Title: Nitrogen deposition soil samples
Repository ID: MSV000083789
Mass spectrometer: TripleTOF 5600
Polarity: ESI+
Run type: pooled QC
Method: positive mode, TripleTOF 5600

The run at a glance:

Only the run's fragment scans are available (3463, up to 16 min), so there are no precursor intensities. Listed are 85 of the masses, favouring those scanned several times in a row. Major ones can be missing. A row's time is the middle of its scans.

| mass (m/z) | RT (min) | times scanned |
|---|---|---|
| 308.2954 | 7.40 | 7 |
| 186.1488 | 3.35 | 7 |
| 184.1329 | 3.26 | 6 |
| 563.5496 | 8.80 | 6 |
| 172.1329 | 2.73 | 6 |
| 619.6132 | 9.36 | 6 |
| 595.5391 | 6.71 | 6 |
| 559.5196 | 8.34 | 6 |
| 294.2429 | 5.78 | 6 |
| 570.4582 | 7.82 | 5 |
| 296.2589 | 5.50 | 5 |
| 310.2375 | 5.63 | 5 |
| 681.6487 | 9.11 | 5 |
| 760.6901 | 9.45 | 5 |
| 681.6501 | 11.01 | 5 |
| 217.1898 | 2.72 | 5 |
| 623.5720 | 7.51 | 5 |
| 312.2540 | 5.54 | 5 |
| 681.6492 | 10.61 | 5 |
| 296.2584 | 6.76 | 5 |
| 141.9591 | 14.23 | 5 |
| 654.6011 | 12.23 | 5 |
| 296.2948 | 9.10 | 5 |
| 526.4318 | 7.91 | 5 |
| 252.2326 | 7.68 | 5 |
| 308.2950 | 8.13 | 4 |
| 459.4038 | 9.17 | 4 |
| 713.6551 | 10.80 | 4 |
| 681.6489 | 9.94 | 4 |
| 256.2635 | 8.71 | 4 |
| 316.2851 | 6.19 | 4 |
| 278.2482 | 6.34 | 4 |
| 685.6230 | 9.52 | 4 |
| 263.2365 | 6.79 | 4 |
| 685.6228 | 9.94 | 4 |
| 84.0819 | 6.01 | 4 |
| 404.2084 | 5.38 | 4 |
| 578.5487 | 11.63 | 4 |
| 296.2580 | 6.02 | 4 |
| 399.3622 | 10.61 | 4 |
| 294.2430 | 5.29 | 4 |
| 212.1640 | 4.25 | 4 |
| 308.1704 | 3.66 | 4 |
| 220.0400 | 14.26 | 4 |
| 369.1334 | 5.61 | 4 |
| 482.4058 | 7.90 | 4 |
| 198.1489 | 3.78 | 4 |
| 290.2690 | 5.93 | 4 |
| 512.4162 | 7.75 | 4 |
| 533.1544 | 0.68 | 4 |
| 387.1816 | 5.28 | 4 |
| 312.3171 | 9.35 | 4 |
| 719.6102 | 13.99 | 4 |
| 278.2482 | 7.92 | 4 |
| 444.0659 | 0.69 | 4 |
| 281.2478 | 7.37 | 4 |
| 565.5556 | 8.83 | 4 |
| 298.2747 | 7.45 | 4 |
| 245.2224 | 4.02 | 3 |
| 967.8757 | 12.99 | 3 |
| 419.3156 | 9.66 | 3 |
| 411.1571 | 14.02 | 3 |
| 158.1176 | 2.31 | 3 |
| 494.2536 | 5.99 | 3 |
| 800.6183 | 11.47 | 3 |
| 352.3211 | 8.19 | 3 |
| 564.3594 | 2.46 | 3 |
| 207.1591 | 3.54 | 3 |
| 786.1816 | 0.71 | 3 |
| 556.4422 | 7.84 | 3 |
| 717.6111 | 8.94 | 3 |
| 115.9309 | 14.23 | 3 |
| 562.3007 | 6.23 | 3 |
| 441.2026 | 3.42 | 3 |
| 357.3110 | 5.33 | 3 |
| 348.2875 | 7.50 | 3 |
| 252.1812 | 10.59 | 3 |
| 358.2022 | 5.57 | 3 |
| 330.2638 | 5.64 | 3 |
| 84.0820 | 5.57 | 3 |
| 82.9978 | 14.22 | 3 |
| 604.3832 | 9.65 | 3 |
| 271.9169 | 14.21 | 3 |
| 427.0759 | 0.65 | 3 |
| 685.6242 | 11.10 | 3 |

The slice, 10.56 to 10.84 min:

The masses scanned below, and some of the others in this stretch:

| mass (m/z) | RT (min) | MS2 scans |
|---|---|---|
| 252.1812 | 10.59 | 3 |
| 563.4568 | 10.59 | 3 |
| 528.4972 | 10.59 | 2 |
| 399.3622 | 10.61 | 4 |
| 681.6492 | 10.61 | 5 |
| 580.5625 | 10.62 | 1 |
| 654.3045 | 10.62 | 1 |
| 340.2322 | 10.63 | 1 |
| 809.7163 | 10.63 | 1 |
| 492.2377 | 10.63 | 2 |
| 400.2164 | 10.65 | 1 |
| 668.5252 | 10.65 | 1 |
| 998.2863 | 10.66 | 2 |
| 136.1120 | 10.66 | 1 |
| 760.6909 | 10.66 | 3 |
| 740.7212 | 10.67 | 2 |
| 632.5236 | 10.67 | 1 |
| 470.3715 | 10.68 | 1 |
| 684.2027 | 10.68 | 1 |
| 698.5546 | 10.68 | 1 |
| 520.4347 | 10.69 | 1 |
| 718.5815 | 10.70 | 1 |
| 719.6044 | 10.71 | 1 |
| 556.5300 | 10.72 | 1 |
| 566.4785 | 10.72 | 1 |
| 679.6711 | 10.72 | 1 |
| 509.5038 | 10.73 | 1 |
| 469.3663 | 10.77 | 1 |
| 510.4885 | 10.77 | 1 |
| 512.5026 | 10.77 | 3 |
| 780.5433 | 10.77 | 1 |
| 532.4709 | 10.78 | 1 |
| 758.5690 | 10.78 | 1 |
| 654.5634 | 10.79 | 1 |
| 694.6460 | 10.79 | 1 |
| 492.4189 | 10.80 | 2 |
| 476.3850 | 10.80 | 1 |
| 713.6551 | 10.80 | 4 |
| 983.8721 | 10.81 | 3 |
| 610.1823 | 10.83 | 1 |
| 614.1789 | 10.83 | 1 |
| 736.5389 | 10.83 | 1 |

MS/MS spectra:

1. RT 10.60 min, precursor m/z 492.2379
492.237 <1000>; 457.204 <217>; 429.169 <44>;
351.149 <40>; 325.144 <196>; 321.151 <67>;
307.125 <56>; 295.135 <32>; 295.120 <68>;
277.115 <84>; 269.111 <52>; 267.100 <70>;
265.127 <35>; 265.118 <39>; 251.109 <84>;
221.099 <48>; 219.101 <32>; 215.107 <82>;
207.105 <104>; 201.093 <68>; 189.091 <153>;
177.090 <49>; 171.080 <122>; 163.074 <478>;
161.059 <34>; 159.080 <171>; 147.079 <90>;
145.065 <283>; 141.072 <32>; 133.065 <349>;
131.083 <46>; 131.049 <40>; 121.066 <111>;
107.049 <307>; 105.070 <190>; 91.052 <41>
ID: The ion is C29H34NO6+.

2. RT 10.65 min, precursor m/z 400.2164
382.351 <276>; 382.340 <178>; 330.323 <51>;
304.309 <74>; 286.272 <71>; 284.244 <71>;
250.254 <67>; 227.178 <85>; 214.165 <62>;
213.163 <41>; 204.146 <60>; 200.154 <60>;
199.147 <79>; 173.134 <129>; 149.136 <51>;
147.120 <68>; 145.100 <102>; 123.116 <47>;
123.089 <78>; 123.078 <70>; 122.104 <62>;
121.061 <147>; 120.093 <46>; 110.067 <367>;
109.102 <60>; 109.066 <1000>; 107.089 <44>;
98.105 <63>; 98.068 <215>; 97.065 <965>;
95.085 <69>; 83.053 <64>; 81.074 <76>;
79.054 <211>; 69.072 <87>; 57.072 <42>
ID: Small ions: 109.102 C8H13+, 109.066 C7H9O+, 79.054 C6H7+.

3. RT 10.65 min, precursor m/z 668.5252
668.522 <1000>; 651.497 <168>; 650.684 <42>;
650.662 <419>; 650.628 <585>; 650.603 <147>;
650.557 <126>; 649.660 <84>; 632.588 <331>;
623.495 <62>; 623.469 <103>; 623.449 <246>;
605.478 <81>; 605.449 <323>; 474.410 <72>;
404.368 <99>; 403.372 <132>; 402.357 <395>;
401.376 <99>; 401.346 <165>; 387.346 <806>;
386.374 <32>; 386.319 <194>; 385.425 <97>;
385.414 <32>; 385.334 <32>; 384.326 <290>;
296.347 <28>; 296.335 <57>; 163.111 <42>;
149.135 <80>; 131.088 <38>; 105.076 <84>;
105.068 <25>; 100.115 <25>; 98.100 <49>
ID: Precursor loses NH3 to 651.497, C2H7N to 623.469.

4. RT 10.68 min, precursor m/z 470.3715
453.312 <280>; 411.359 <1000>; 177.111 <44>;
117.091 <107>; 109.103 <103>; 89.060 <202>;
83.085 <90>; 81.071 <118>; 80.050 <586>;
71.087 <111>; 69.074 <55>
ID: Small ions: 109.103 C8H13+, 89.060 C4H9O2+, 83.085 C6H11+, 80.050 C5H6N+, 71.087 C5H11+.

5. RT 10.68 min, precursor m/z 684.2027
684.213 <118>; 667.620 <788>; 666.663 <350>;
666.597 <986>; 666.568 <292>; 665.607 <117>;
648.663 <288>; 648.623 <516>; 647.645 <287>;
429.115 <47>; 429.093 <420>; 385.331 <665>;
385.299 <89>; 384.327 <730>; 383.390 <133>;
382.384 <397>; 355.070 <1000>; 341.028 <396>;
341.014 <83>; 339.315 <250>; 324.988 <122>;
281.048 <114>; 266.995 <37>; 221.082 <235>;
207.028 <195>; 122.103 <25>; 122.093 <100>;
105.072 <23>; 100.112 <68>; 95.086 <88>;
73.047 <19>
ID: Small ions: 100.112 C6H14N+, 95.086 C7H11+.

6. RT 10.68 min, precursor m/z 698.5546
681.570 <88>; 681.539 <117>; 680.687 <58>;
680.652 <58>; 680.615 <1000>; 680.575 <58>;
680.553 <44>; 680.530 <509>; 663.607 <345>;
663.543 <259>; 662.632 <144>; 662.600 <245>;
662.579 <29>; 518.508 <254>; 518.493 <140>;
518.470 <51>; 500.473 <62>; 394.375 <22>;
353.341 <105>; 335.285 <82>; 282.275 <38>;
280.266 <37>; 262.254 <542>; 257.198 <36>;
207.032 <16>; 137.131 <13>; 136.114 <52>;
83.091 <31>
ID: Tentative composition C40H76NO8+.

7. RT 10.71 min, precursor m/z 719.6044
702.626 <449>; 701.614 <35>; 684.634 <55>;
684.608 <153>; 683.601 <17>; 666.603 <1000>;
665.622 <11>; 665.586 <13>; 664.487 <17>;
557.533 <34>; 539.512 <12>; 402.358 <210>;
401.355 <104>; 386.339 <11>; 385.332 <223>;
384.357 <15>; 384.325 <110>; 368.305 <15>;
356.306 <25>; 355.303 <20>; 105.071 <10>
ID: Tentative composition C42H84KN2O4+. This ion alone may not settle the call.

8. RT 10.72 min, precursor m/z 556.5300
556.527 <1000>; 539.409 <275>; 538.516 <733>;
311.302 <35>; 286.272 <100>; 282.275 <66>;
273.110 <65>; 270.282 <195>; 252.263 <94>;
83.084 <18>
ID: Tentatively the lipid Cer 34:0;O3 (C34H69NO4, [M+H]+). This scan alone may not settle the call.

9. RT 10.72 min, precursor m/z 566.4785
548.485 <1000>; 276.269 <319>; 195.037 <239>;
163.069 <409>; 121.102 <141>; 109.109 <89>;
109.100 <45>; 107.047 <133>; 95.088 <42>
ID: Tentative composition C34H64NO5+. Much of the strong signal is not assigned to this ion.

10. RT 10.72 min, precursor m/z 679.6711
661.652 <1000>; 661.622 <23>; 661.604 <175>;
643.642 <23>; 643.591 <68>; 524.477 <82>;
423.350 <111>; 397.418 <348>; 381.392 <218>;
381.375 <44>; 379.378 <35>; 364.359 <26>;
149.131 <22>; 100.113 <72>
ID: Tentative composition C43H87N2O3+. This scan alone may not settle the call.

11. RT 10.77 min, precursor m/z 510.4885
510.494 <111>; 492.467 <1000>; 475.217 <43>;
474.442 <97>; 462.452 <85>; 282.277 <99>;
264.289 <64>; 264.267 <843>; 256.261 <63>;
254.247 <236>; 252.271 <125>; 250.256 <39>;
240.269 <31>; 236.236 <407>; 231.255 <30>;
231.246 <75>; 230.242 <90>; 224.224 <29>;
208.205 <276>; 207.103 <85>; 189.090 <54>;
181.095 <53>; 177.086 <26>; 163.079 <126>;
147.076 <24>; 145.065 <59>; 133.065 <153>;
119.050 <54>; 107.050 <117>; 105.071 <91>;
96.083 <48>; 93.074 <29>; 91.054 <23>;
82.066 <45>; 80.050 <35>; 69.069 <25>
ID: [M+H]+ of Cer 32:1;O2, C32H63NO3 (rule-based lipid annotation).

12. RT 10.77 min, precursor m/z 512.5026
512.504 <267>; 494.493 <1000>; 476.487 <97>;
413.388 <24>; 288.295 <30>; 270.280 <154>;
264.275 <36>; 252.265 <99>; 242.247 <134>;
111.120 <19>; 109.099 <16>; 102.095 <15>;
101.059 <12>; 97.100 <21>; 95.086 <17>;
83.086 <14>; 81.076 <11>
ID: C32H66NO3+; most likely C32H65NO3 as [M+H]+. No structure assigned. Class: Sphingolipids.

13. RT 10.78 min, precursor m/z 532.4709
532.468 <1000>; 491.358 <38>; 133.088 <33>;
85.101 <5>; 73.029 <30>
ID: Appears at about the same time as scan 11, and the two masses fit one molecule, C32H63NO3, as [M+H]+ there and [M+Na]+ here. So this ion is probably C32H63NNaO3+.

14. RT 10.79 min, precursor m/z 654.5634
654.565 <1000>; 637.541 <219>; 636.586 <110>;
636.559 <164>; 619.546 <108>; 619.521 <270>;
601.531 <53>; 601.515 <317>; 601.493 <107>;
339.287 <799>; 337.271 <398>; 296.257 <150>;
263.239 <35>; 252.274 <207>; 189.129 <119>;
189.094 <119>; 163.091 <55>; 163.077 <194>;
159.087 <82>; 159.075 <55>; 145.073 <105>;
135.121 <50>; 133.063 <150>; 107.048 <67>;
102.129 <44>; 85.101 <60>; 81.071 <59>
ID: Precursor loses NH3 to 637.541. Small ions: 85.101 C6H13+, 81.071 C6H9+.

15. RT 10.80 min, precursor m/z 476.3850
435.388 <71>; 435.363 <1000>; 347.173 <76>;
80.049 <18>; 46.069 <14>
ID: Candidate ion formulas, none certain: C33H50NO+ 0.26.

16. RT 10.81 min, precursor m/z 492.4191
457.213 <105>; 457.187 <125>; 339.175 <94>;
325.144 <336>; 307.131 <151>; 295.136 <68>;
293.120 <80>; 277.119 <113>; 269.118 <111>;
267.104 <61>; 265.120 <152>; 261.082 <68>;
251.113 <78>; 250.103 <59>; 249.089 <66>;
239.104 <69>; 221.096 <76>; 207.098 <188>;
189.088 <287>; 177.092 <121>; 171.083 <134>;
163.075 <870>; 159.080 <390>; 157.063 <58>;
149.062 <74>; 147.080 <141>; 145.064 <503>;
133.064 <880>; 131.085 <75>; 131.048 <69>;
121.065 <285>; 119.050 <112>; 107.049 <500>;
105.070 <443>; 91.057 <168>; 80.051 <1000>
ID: Small ions: 105.070 C8H9+, 80.051 C5H6N+.

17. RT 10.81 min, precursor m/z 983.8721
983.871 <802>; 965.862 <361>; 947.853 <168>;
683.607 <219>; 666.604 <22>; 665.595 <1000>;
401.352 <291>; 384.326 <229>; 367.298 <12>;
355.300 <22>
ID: Precursor loses H2O to 965.862, 2 H2O to 947.853.

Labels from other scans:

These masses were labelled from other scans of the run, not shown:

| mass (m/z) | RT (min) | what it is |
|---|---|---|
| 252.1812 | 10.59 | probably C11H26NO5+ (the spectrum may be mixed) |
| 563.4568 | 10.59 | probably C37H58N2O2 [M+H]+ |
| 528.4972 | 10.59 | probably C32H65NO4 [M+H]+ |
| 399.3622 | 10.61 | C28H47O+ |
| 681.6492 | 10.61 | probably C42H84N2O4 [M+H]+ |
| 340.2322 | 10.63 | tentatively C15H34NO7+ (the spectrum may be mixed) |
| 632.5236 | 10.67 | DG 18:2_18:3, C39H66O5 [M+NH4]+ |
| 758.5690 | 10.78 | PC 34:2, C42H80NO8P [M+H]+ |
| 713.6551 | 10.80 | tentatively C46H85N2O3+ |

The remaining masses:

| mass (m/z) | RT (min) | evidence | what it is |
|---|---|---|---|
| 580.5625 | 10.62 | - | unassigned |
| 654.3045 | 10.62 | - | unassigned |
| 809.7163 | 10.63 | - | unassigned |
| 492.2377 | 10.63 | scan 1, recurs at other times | C29H34NO6+ (perhaps background, or a peak's tail) |
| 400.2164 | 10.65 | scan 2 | unassigned |
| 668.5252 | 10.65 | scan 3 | unassigned |
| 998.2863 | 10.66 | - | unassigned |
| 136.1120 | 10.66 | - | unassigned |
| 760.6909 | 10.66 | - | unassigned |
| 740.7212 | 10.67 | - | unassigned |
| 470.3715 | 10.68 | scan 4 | unassigned |
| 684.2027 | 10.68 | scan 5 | unassigned |
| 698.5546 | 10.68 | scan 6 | tentatively C40H76NO8+ |
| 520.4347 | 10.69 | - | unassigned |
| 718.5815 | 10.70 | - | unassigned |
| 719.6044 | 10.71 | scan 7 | tentatively C42H84KN2O4+ |
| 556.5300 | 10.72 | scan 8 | tentatively Cer 34:0;O3, C34H69NO4 [M+H]+ |
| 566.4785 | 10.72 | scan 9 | tentatively C34H64NO5+ (the spectrum may be mixed) |
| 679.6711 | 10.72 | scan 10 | tentatively C43H87N2O3+ |
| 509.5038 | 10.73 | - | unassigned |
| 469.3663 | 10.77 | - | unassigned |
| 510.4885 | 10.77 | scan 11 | Cer 32:1;O2, C32H63NO3 [M+H]+ |
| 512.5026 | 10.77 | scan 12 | probably C32H65NO3 [M+H]+ |
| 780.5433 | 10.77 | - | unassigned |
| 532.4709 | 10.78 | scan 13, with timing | probably [M+Na]+ of the molecule that gives 510.4885 (Cer 32:1;O2) |
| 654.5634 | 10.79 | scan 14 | unassigned |
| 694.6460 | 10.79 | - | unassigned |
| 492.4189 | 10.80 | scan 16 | unassigned |
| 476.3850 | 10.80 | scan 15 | unassigned |
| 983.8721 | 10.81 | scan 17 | unassigned |
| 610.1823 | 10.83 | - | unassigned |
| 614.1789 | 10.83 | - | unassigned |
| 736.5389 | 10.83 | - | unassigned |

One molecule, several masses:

- At 10.77 min, 2 masses probably come from one molecule, Cer 32:1;O2 (C32H63NO3): 510.4885 [M+H]+ and 532.4709 [M+Na]+.